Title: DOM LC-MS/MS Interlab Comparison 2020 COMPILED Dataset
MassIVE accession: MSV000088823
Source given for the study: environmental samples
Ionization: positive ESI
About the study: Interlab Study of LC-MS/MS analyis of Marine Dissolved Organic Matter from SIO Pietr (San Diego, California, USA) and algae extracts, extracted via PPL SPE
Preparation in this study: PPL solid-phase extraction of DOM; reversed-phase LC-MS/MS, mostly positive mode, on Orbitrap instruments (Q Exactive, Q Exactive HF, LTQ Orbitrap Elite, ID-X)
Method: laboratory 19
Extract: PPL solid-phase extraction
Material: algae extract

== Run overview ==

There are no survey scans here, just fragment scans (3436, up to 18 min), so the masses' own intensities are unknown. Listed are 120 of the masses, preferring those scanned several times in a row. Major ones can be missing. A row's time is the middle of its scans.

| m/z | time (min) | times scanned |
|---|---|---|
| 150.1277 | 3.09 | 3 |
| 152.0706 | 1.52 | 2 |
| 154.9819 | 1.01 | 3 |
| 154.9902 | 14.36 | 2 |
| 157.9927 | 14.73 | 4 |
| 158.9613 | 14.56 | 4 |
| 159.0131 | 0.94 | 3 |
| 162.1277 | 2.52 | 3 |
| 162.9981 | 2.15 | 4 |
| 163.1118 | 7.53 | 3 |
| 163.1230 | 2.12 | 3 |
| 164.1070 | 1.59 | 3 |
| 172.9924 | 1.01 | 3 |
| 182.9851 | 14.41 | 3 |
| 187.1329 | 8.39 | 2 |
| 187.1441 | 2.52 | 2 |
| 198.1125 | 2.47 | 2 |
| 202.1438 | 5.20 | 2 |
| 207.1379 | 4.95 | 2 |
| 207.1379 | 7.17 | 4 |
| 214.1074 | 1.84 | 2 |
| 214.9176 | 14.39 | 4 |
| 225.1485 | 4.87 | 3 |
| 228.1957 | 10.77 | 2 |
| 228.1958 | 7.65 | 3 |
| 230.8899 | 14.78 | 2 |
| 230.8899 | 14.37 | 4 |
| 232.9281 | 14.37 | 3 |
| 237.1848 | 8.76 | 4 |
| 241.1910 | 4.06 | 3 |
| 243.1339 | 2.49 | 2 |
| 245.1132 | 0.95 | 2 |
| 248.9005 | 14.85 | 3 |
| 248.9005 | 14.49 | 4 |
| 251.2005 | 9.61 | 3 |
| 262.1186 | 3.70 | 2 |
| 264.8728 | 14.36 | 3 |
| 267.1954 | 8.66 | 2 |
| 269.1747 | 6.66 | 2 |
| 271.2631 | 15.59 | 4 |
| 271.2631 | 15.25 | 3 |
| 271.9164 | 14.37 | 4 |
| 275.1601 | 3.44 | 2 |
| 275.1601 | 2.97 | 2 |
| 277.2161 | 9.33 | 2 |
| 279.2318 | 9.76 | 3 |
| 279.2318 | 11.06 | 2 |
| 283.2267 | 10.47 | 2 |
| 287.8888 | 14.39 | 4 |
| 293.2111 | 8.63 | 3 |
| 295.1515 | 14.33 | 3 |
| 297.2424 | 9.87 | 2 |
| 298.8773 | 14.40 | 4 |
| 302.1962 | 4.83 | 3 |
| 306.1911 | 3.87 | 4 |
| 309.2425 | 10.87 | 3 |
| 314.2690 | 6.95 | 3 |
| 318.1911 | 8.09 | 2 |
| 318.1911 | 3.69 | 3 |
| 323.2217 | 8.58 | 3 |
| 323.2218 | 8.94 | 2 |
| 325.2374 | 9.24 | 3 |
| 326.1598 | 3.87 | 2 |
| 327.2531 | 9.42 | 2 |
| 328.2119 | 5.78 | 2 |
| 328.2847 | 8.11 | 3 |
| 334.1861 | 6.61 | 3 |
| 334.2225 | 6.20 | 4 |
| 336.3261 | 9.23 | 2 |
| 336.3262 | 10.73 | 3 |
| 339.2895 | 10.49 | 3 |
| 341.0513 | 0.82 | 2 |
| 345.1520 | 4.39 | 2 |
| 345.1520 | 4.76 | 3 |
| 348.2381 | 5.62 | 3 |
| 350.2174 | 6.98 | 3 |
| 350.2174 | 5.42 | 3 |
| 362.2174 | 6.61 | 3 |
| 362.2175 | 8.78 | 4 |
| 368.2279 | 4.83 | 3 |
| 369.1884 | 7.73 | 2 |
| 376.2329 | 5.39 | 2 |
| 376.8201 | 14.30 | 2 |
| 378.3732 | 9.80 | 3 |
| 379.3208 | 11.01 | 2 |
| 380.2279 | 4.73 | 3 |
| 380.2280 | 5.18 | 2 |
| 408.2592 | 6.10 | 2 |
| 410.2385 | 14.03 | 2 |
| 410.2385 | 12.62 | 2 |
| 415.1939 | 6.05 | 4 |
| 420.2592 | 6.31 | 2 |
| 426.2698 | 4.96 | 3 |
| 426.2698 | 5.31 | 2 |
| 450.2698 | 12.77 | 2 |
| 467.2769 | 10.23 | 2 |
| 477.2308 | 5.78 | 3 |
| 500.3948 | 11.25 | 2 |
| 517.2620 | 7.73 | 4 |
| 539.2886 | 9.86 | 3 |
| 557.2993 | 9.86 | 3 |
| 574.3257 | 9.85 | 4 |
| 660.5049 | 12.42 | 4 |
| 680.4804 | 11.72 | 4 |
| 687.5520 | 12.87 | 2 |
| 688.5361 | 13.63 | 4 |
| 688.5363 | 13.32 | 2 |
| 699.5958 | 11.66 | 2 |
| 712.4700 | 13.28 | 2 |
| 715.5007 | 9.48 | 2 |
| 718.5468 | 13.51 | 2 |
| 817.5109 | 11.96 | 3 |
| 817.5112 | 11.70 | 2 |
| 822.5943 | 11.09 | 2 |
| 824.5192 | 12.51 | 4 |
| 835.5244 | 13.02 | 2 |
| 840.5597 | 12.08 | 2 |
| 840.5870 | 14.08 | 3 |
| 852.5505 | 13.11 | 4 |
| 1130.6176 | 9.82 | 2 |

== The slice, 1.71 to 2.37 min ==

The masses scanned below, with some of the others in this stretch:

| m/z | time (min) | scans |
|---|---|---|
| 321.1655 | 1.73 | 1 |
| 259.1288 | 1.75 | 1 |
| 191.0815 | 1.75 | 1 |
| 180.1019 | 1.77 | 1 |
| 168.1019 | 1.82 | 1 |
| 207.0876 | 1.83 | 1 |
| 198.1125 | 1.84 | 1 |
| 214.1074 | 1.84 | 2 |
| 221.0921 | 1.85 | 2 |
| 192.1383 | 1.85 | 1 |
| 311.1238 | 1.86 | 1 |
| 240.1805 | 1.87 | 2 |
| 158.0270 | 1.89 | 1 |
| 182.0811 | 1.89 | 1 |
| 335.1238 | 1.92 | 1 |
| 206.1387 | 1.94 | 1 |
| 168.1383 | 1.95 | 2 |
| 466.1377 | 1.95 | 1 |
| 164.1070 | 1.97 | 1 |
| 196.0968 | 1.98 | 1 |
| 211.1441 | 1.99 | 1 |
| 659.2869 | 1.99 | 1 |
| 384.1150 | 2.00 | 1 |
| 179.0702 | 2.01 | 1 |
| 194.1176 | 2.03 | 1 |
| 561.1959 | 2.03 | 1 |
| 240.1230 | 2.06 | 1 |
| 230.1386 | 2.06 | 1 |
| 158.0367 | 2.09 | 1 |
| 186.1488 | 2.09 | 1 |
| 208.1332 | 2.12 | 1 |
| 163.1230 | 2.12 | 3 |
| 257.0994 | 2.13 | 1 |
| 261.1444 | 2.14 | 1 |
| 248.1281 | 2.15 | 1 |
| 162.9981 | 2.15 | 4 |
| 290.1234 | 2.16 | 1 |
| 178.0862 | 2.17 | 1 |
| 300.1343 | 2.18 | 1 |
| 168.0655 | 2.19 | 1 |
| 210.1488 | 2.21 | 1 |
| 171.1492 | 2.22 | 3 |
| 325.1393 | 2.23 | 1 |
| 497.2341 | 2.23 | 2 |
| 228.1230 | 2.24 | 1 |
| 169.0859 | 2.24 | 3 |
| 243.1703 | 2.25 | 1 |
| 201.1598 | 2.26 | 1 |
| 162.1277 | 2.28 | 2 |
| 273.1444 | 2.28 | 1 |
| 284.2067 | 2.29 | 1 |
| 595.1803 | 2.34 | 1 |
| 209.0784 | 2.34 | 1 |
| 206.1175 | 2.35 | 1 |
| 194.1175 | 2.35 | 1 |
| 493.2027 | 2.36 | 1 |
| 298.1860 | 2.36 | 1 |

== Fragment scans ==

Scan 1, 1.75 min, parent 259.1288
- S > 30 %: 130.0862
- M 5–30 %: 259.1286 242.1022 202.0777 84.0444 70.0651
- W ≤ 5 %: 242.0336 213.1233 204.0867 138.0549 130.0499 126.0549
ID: Likely formula C11H18N2O5 ([M+H]+, ion C11H19N2O5+). Likely class: Carboxylic acids and derivatives.
Ranked candidates for C11H18N2O5 [M+H]+:
- COC(=O)C1CCCN1C(=O)CCC(N)C(=O)O (in silico) 0.14
- not listed 0.86
Peak assignments:
- 259.1286 = C11H19N2O5+ (precursor)
- 242.1022 = C11H16NO5+ loss of NH3
- 130.0862 = C6H12NO2+
- 130.0499 = C5H8NO3+
- 126.0549 = C6H8NO2+
- 84.0444 = C4H6NO+
- 70.0651 = C4H8N+

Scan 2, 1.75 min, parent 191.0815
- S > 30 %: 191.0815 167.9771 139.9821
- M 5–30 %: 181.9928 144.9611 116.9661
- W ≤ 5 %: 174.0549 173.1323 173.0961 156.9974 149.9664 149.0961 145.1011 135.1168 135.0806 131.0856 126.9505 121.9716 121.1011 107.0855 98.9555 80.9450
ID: Ion formula probably C10H11N2O2+. This ion alone may not settle the call. Much of the strong signal is not assigned to this ion.

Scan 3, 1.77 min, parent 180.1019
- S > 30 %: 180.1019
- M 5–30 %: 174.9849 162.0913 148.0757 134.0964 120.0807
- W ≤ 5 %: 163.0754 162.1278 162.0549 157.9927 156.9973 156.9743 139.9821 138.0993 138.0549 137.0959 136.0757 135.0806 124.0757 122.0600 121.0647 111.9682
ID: Likely formula C10H13NO2 ([M+H]+, ion C10H14NO2+).
Peak assignments:
- 180.1019 = C10H14NO2+ (precursor)
- 163.0754 = C10H11O2+ loss of NH3
- 162.0913 = C10H12NO+ loss of H2O
- 148.0757 = C9H10NO+ loss of CH4O
- 138.0549 = C7H8NO2+ loss of C3H6
- 136.0757 = C8H10NO+ loss of C2H4O
- 135.0806 = C9H11O+ loss of CH3NO
- 134.0964 = C9H12N+ loss of CH2O2
- 124.0757 = C7H10NO+ loss of C3H4O
- 122.0600 = C7H8NO+ loss of C3H6O
- 121.0647 = C8H9O+ loss of C2H5NO
- 120.0807 = C8H10N+ loss of C2H4O2

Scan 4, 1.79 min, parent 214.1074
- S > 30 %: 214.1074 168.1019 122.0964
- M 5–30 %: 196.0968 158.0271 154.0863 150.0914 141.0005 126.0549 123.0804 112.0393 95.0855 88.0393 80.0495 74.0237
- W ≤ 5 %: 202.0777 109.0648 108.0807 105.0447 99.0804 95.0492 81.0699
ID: kainic acid, C10H15NO4, [M+H]+, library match (level 2). SMILES O=C(O)C1NCC(C(=C)C)C1CC(=O)O.
Peak assignments:
- 214.1074 = C10H16NO4+ (precursor)
- 196.0968 = C10H14NO3+ loss of H2O
- 168.1019 = C9H14NO2+ loss of CH2O2
- 154.0863 = C8H12NO2+ loss of C2H4O2
- 150.0914 = C9H12NO+ loss of CH2O2 + H2O
- 126.0549 = C6H8NO2+ loss of C4H8O2
- 122.0964 = C8H12N+ loss of C2H4O4
- 112.0393 = C5H6NO2+
- 109.0648 = C7H9O+
- 108.0807 = C7H10N+
- 99.0804 = C6H11O+
- 95.0855 = C7H11+
- 88.0393 = C3H6NO2+
- 81.0699 = C6H9+
- 80.0495 = C5H6N+
- 74.0237 = C2H4NO2+

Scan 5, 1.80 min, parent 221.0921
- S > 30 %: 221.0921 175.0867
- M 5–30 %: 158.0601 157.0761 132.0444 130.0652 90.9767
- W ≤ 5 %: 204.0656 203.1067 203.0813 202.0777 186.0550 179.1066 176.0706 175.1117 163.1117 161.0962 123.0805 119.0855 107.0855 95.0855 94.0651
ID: Likely formula C11H12N2O3 ([M+H]+, ion C11H13N2O3+). Likely class: Indoles and derivatives.
Ranked candidates for C11H12N2O3 [M+H]+:
- Oxindolylalanine, NC(CC1C(=O)Nc2ccccc21)C(=O)O 0.52
- O=C(O)C1CC2c3ccccc3NOC2N1 0.04
- 2-(3-amino-2-oxo-3,4-dihydro-1H-quinolin-4-yl)acetic acid, NC1C(=O)Nc2ccccc2C1CC(=O)O 0.04
- O=C(O)C1CC2(O)c3ccccc3NC2N1 0.03
- not listed 0.37
Peak assignments:
- 221.0921 = C11H13N2O3+ (precursor)
- 175.0867 = C10H11N2O+ loss of CH2O2
- 158.0601 = C10H8NO+ loss of CH5NO2
- 157.0761 = C10H9N2+ loss of CH2O2 + H2O
- 132.0444 = C8H6NO+ loss of C3H7NO2
- 130.0652 = C9H8N+ loss of C2H5NO3

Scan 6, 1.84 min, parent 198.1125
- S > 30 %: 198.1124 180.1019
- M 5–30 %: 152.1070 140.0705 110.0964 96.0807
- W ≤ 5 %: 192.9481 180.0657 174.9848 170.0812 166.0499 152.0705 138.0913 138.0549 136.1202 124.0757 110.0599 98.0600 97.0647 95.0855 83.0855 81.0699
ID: Likely formula C10H15NO3 ([M+H]+, ion C10H16NO3+).
Peak assignments:
- 198.1124 = C10H16NO3+ (precursor)
- 180.1019 = C10H14NO2+ loss of H2O
- 152.1070 = C9H14NO+ loss of CH2O2
- 152.0705 = C8H10NO2+ loss of C2H6O
- 140.0705 = C7H10NO2+ loss of C3H6O
- 138.0913 = C8H12NO+ loss of C2H4O2
- 138.0549 = C7H8NO2+ loss of C3H8O
- 124.0757 = C7H10NO+ loss of C3H6O2
- 110.0964 = C7H12N+ loss of C3H4O3
- 96.0807 = C6H10N+
- 83.0855 = C6H11+

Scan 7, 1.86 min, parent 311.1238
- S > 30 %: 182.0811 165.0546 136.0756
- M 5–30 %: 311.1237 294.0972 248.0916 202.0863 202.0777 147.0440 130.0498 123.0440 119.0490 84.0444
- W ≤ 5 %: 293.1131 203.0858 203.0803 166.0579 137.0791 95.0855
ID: [M+H]+ of Glutamyltyrosine (C14H18N2O6); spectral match. NC(CCC(O)=NC(Cc1ccc(O)cc1)C(=O)O)C(=O)O.
Peak assignments:
- 311.1237 = C14H19N2O6+ (precursor)
- 294.0972 = C14H16NO6+ loss of NH3
- 248.0916 = C13H14NO4+ loss of CH5NO2
- 182.0811 = C9H12NO3+
- 165.0546 = C9H9O3+
- 147.0440 = C9H7O2+
- 136.0756 = C8H10NO+ tyrosine immonium
- 130.0498 = C5H8NO3+
- 123.0440 = C7H7O2+
- 119.0490 = C8H7O+
- 84.0444 = C4H6NO+

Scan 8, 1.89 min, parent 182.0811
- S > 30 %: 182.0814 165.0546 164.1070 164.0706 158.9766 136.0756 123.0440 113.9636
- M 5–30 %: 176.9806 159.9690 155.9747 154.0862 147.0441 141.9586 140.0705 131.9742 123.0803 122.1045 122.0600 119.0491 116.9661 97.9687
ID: Likely formula C9H11NO3 ([M+H]+, ion C9H12NO3+).
Ranked candidates for C9H11NO3 [M+H]+:
- Tyrosine, NC(Cc1ccc(O)cc1)C(=O)O 0.26
- o-Tyrosine, NC(Cc1ccccc1O)C(=O)O 0.04
- not listed 0.70
Peak assignments:
- 182.0814 = C9H12NO3+ (precursor)
- 165.0546 = C9H9O3+ loss of NH3
- 164.0706 = C9H10NO2+ loss of H2O
- 154.0862 = C8H12NO2+ loss of CO
- 147.0441 = C9H7O2+ loss of H2O + NH3
- 140.0705 = C7H10NO2+ loss of C2H2O
- 136.0756 = C8H10NO+ loss of CH2O2
- 123.0440 = C7H7O2+ loss of C2H5NO
- 122.0600 = C7H8NO+ loss of C2H4O2
- 119.0491 = C8H7O+ loss of CH5NO2

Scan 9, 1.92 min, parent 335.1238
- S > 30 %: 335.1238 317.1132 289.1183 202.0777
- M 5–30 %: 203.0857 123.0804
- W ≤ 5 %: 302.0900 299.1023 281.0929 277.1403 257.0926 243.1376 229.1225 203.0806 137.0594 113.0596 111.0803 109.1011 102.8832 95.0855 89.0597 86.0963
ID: Formula C16H18N2O6 ([M+H]+), rings plus double bonds: 9. No structure assigned.
Peak assignments:
- 335.1238 = C16H19N2O6+ (precursor)
- 317.1132 = C16H17N2O5+ loss of H2O
- 289.1183 = C15H17N2O4+ loss of CH2O2

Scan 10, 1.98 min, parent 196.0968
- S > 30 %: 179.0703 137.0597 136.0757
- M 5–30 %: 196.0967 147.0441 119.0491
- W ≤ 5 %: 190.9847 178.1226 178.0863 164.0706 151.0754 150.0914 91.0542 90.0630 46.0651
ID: [M+H]+, C10H13NO3, COC(=O)C(N)Cc1ccc(O)cc1, Tyrosine methyl ester [level 2]. Belongs to Carboxylic acids and derivatives.
Peak assignments:
- 196.0967 = C10H14NO3+ (precursor)
- 179.0703 = C10H11O3+ loss of NH3
- 151.0754 = C9H11O2+ loss of CH3NO
- 147.0441 = C9H7O2+
- 137.0597 = C8H9O2+ loss of C2H5NO
- 136.0757 = C8H10NO+ tyrosine immonium
- 119.0491 = C8H7O+ loss of C2H7NO2
- 91.0542 = C7H7+ benzyl/tropylium

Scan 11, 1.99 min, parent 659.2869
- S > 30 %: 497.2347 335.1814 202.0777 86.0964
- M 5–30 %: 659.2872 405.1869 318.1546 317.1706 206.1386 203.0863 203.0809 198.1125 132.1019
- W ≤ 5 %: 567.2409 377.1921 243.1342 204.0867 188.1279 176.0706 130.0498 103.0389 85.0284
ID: Precursor loses C6H10O5 to 497.2347, C12H20O10 to 335.1814. Fragments with one fitting formula: 132.1019 C6H14NO2+, 86.0964 C5H12N+.

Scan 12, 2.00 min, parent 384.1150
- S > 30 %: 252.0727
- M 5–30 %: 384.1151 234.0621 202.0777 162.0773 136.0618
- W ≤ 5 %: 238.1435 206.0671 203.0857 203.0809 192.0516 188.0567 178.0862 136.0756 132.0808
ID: Tentative: S-N6-succinyladenosine (C14H17N5O8, [M+H]+), O=C(O)CC(Nc1ncnc2c1ncn2C1OC(CO)C(O)C1O)C(=O)O, or a close isomer.
Peak assignments:
- 384.1151 = C14H18N5O8+ (precursor)
- 252.0727 = C9H10N5O4+
- 234.0621 = C9H8N5O3+
- 206.0671 = C8H8N5O2+
- 192.0516 = C7H6N5O2+
- 188.0567 = C8H6N5O+
- 162.0773 = C7H8N5+
- 136.0618 = C5H6N5+

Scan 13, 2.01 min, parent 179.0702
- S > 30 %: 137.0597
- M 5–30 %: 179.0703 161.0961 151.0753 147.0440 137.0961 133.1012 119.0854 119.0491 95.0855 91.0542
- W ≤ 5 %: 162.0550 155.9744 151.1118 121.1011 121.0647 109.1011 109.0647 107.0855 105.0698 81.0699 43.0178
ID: Comes out with scan 10, and together they fit one molecule, C10H13NO3, as [M+H]+ there and [M+H-NH3]+ here. The ion is then C10H11O3+.
Peak assignments:
- 179.0703 = C10H11O3+ (precursor)
- 151.0753 = C9H11O2+ loss of CO
- 147.0440 = C9H7O2+ loss of CH4O
- 137.0597 = C8H9O2+ loss of C2H2O
- 119.0491 = C8H7O+ loss of C2H4O2
- 95.0855 = C7H11+ loss of C3O3
- 91.0542 = C7H7+ loss of C3H4O3
- 43.0178 = C2H3O+

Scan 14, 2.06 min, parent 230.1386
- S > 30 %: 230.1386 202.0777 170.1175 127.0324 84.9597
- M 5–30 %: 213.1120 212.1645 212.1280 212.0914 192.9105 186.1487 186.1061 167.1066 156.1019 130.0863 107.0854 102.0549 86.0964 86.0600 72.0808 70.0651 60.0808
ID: Precursor loses NH3 to 213.1120, H2O to 212.1280, CO2 to 186.1487, C2H4O2 to 170.1175. Fragments with one fitting formula: 170.1175 C9H16NO2+, 167.1066 C10H15O2+, 156.1019 C8H14NO2+, 130.0863 C6H12NO2+, 107.0854 C8H11+, 102.0549 C4H8NO2+, 86.0964 C5H12N+, 86.0600 C4H8NO+, 72.0808 C4H10N+, 70.0651 C4H8N+, 60.0808 C3H10N+.

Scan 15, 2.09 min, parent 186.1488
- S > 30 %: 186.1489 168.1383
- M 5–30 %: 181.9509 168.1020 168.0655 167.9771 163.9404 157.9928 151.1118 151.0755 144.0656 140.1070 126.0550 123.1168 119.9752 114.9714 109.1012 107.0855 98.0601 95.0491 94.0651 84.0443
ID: Ion formula C10H20NO2+; adduct and structure open.
Peak assignments:
- 186.1489 = C10H20NO2+ (precursor)
- 168.1383 = C10H18NO+ loss of H2O
- 151.1118 = C10H15O+ loss of H2O + NH3
- 140.1070 = C8H14NO+ loss of C2H6O
- 109.1012 = C8H13+ loss of C2H7NO2
- 107.0855 = C8H11+
- 98.0601 = C5H8NO+ loss of C5H12O
- 95.0491 = C6H7O+
- 94.0651 = C6H8N+
- 84.0443 = C4H6NO+

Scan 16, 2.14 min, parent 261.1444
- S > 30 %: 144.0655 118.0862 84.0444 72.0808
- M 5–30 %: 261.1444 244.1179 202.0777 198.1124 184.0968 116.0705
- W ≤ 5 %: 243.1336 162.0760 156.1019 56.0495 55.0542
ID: Likely formula C11H20N2O5 ([M+H]+, ion C11H21N2O5+). Likely class: Carboxylic acids and derivatives.
Ranked candidates for C11H20N2O5 [M+H]+:
- COC(=O)C(N)CCC(=O)NC(C(=O)O)C(C)C (in silico) 0.12
- not listed 0.88
Peak assignments:
- 261.1444 = C11H21N2O5+ (precursor)
- 244.1179 = C11H18NO5+ loss of NH3
- 198.1124 = C10H16NO3+ loss of CH5NO2
- 184.0968 = C9H14NO3+ loss of C2H7NO2
- 144.0655 = C6H10NO3+
- 118.0862 = C5H12NO2+
- 116.0705 = C5H10NO2+
- 84.0444 = C4H6NO+
- 72.0808 = C4H10N+

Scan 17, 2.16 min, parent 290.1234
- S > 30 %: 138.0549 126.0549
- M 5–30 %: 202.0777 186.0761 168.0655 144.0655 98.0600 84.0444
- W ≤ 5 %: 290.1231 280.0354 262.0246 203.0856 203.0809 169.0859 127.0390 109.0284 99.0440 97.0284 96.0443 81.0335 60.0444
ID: Ion formula C12H20NO7+; adduct and structure open. Likely class: Organooxygen compounds.
Ranked candidates for C12H19NO7 [M+H]+:
- C=C(C)C(=O)OC1OC(CO)C(O)C(O)C1NC(C)=O 0.13
- CC(=O)N(C(=O)C1CC1)C1C(O)OC(CO)C(O)C1O (in silico) 0.04
- C=C(C)C(=O)OCC1OC(O)C(NC(C)=O)C(O)C1O 0.03
- not listed 0.80
Peak assignments:
- 290.1231 = C12H20NO7+ (precursor)
- 186.0761 = C8H12NO4+
- 168.0655 = C8H10NO3+
- 144.0655 = C6H10NO3+
- 138.0549 = C7H8NO2+
- 126.0549 = C6H8NO2+
- 98.0600 = C5H8NO+
- 84.0444 = C4H6NO+

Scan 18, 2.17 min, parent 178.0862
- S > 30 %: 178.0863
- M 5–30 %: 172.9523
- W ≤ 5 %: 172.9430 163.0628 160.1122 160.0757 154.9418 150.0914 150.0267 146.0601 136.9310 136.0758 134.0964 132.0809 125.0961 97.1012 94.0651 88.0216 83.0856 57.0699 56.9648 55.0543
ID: Ion formula C10H12NO2+; adduct and structure open.

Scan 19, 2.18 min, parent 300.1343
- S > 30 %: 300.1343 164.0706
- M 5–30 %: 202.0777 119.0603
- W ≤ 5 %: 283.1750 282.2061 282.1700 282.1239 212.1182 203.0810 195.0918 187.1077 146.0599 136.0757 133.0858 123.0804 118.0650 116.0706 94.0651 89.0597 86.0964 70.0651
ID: Ion formula probably C16H18N3O3+.
Peak assignments:
- 300.1343 = C16H18N3O3+ (precursor)
- 282.1239 = C16H16N3O2+ loss of H2O
- 212.1182 = C13H14N3+ loss of C3H4O3
- 195.0918 = C13H11N2+
- 164.0706 = C9H10NO2+
- 146.0599 = C9H8NO+
- 136.0757 = C8H10NO+
- 119.0603 = C7H7N2+
- 118.0650 = C8H8N+
- 116.0706 = C5H10NO2+
- 94.0651 = C6H8N+
- 86.0964 = C5H12N+
- 70.0651 = C4H8N+

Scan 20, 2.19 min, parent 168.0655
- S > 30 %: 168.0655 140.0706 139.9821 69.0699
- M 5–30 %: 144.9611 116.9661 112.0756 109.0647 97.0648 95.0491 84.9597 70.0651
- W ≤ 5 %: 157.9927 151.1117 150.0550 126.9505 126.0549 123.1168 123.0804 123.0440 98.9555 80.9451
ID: Ion formula C8H10NO3+; adduct and structure open.
Peak assignments:
- 168.0655 = C8H10NO3+ (precursor)
- 150.0550 = C8H8NO2+ loss of H2O
- 140.0706 = C7H10NO2+ loss of CO
- 123.0440 = C7H7O2+ loss of CH3NO
- 112.0756 = C6H10NO+ loss of C2O2
- 109.0647 = C7H9O+ loss of CHNO2
- 97.0648 = C6H9O+ loss of C2HNO2
- 95.0491 = C6H7O+ loss of C2H3NO2
- 70.0651 = C4H8N+ loss of C4H2O3
- 69.0699 = C5H9+ loss of C3HNO3

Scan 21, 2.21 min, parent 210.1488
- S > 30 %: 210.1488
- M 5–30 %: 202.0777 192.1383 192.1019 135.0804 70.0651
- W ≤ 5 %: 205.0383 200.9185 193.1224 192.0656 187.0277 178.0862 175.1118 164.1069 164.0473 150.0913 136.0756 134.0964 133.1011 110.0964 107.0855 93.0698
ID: Ion formula C12H20NO2+; adduct and structure open.
Peak assignments:
- 210.1488 = C12H20NO2+ (precursor)
- 193.1224 = C12H17O2+ loss of NH3
- 192.1383 = C12H18NO+ loss of H2O
- 175.1118 = C12H15O+ loss of H2O + NH3
- 164.1069 = C10H14NO+ loss of C2H6O
- 150.0913 = C9H12NO+ loss of C3H8O
- 136.0756 = C8H10NO+ loss of C4H10O
- 135.0804 = C9H11O+ loss of C3H9NO
- 134.0964 = C9H12N+ loss of C3H8O2
- 133.1011 = C10H13+ loss of C2H7NO2
- 110.0964 = C7H12N+
- 107.0855 = C8H11+
- 93.0698 = C7H9+
- 70.0651 = C4H8N+

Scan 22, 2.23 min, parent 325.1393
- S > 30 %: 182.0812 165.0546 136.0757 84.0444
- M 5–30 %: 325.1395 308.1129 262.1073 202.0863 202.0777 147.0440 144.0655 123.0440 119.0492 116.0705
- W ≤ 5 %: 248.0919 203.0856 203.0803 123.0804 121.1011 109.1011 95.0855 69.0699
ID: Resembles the [M+H]+ spectrum of Glutamyltyrosine (NC(CCC(O)=NC(Cc1ccc(O)cc1)C(=O)O)C(=O)O, m/z 311.1238); the precursor differs by +CH2. Formula C15H20N2O6, [M+H]+. Likely change: one more CH2 (methylated form or homolog). Treat the relationship as a lead only.
Peak assignments:
- 325.1395 = C15H21N2O6+ (precursor)
- 308.1129 = C15H18NO6+ loss of NH3
- 262.1073 = C14H16NO4+ loss of CH5NO2
- 248.0919 = C13H14NO4+ loss of C2H7NO2
- 182.0812 = C9H12NO3+
- 165.0546 = C9H9O3+
- 147.0440 = C9H7O2+
- 144.0655 = C6H10NO3+
- 136.0757 = C8H10NO+
- 123.0440 = C7H7O2+
- 119.0492 = C8H7O+
- 84.0444 = C4H6NO+

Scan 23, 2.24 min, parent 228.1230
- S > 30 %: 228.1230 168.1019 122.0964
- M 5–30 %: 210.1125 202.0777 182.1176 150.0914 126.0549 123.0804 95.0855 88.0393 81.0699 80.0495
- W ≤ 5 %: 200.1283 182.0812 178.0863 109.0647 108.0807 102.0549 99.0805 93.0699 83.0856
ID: Likely formula C11H17NO4 ([M+H]+, ion C11H18NO4+). Likely class: Carboxylic acids and derivatives.
Peak assignments:
- 228.1230 = C11H18NO4+ (precursor)
- 210.1125 = C11H16NO3+ loss of H2O
- 182.1176 = C10H16NO2+ loss of CH2O2
- 168.1019 = C9H14NO2+ loss of C2H4O2
- 150.0914 = C9H12NO+ loss of C2H6O3
- 126.0549 = C6H8NO2+
- 122.0964 = C8H12N+
- 95.0855 = C7H11+
- 88.0393 = C3H6NO2+
- 81.0699 = C6H9+
- 80.0495 = C5H6N+

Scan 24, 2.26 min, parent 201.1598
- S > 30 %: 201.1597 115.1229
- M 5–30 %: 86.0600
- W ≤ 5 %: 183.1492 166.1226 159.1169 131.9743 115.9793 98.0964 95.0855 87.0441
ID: Ion formula C10H21N2O2+; adduct and structure open.
Peak assignments:
- 201.1597 = C10H21N2O2+ (precursor)
- 115.1229 = C6H15N2+ loss of C4H6O2
- 86.0600 = C4H8NO+

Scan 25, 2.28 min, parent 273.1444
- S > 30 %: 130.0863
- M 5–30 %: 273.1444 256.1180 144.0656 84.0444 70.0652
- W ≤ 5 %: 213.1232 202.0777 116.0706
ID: Likely formula C12H20N2O5 ([M+H]+, ion C12H21N2O5+).
Ranked candidates for C12H20N2O5 [M+H]+:
- COC(=O)C(N)CCC(=O)N1CCCC1C(=O)OC (in silico) 0.17
- not listed 0.83
Peak assignments:
- 273.1444 = C12H21N2O5+ (precursor)
- 256.1180 = C12H18NO5+ loss of NH3
- 144.0656 = C6H10NO3+
- 130.0863 = C6H12NO2+
- 84.0444 = C4H6NO+
- 70.0652 = C4H8N+

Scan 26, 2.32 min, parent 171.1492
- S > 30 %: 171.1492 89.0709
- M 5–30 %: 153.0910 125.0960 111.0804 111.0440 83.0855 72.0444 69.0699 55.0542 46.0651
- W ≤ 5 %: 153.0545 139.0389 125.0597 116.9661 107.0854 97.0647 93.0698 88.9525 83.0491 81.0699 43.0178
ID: Likely formula C9H18N2O ([M+H]+, ion C9H19N2O+).
Ranked candidates for C9H18N2O [M+H]+:
- 3-Cyclohexyl-1,1-dimethylurea, CN(C)C(=O)NC1CCCCC1 0.38
- not listed 0.62
Peak assignments:
- 171.1492 = C9H19N2O+ (precursor)
- 111.0804 = C7H11O+ loss of C2H8N2
- 107.0854 = C8H11+
- 97.0647 = C6H9O+ loss of C3H10N2
- 93.0698 = C7H9+
- 89.0709 = C3H9N2O+ loss of C6H10
- 83.0855 = C6H11+ loss of C3H8N2O
- 83.0491 = C5H7O+ loss of C4H12N2
- 81.0699 = C6H9+ loss of C3H10N2O
- 72.0444 = C3H6NO+ loss of C6H13N
- 69.0699 = C5H9+
- 55.0542 = C4H7+
- 46.0651 = C2H8N+
- 43.0178 = C2H3O+

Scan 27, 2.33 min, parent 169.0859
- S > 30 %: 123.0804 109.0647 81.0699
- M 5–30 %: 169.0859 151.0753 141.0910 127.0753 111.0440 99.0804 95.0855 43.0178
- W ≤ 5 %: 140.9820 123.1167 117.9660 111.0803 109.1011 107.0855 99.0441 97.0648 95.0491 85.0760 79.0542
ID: Likely formula C9H12O3 ([M+H]+, ion C9H13O3+).
Ranked candidates for C9H12O3 [M+H]+:
- 3-methyl-2-(3-oxobutyl)-2H-furan-5-one, CC(=O)CCC1OC(=O)C=C1C 0.27
- 3,5-dimethyl-5-(2-oxopropyl)furan-2-one, CC(=O)CC1(C)C=C(C)C(=O)O1 0.14
- CC(=O)CCC1=C(C)COC1=O (in silico) 0.05
- not listed 0.54
Peak assignments:
- 169.0859 = C9H13O3+ (precursor)
- 151.0753 = C9H11O2+ loss of H2O
- 141.0910 = C8H13O2+ loss of CO
- 127.0753 = C7H11O2+ loss of C2H2O
- 111.0440 = C6H7O2+ loss of C3H6O
- 109.0647 = C7H9O+ loss of C2H4O2
- 99.0804 = C6H11O+ loss of C3H2O2
- 95.0855 = C7H11+ loss of C2H2O3
- 81.0699 = C6H9+ loss of C3H4O3
- 43.0178 = C2H3O+

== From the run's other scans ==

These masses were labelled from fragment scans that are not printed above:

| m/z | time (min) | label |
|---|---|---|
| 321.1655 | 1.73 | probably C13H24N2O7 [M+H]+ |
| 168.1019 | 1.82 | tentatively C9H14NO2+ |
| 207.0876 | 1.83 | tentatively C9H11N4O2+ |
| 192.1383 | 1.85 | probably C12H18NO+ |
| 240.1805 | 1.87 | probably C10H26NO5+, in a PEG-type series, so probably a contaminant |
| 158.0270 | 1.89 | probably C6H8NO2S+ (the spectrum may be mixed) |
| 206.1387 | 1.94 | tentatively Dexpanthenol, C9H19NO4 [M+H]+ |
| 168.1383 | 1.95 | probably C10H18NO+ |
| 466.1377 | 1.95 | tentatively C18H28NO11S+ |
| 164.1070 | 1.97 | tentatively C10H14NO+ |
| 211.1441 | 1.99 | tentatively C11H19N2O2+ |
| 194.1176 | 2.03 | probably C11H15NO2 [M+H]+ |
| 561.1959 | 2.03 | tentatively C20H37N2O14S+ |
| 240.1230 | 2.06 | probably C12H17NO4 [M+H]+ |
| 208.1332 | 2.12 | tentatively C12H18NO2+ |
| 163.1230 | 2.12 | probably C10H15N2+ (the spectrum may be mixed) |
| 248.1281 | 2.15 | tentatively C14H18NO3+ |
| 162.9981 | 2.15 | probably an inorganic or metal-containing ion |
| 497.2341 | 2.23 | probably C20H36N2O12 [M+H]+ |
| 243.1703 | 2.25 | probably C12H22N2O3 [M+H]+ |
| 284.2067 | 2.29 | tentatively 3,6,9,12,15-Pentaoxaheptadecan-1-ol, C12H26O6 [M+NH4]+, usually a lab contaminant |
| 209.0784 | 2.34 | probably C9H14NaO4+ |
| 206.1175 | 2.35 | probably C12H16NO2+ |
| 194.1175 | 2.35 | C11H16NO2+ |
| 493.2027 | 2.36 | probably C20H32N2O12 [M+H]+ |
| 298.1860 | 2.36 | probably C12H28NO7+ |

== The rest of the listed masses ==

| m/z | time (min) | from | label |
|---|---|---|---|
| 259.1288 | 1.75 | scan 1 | probably C11H18N2O5 [M+H]+ |
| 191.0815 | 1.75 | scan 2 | tentatively C10H11N2O2+ (the spectrum may be mixed) |
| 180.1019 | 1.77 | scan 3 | probably C10H13NO2 [M+H]+ |
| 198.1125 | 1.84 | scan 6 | probably C10H15NO3 [M+H]+ |
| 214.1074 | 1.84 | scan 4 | putatively kainic acid, C10H15NO4 [M+H]+ |
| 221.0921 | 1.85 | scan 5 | probably C11H12N2O3 [M+H]+ |
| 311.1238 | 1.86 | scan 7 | putatively Glutamyltyrosine, C14H18N2O6 [M+H]+ |
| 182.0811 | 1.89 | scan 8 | probably C9H11NO3 [M+H]+ |
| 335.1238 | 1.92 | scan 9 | probably C16H18N2O6 [M+H]+ |
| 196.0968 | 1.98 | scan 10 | putatively Tyrosine methyl ester, C10H13NO3 [M+H]+ |
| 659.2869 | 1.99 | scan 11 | not assigned |
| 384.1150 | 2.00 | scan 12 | tentatively S-N6-succinyladenosine or an isomer, C14H17N5O8 [M+H]+ |
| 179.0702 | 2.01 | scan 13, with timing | probably [M+H-NH3]+ of the molecule that gives 196.0968 (putatively Tyrosine methyl ester) |
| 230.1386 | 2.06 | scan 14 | not assigned |
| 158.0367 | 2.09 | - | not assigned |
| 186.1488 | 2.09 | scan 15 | C10H20NO2+ |
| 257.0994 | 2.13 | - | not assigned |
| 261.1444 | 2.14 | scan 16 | probably C11H20N2O5 [M+H]+ |
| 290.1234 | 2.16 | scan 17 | C12H20NO7+ |
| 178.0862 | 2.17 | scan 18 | probably C10H12NO2+ |
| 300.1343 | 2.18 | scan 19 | tentatively C16H18N3O3+ |
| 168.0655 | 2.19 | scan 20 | C8H10NO3+ |
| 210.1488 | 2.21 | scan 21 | C12H20NO2+ |
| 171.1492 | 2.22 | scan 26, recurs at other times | probably C9H18N2O [M+H]+ (perhaps background, or a peak's tail) |
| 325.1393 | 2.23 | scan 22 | probably C15H20N2O6 [M+H]+ |
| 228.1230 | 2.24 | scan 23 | probably C11H17NO4 [M+H]+ |
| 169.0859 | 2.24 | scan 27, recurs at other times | probably C9H12O3 [M+H]+ (perhaps background, or a peak's tail) |
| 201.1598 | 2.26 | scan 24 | C10H21N2O2+ |
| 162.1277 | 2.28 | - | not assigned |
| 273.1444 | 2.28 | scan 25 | probably C12H20N2O5 [M+H]+ |
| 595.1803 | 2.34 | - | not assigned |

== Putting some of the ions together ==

- At 1.98 min, 2 masses probably come from one molecule, putatively Tyrosine methyl ester (C10H13NO3): 196.0968 [M+H]+ and 179.0702 [M+H-NH3]+.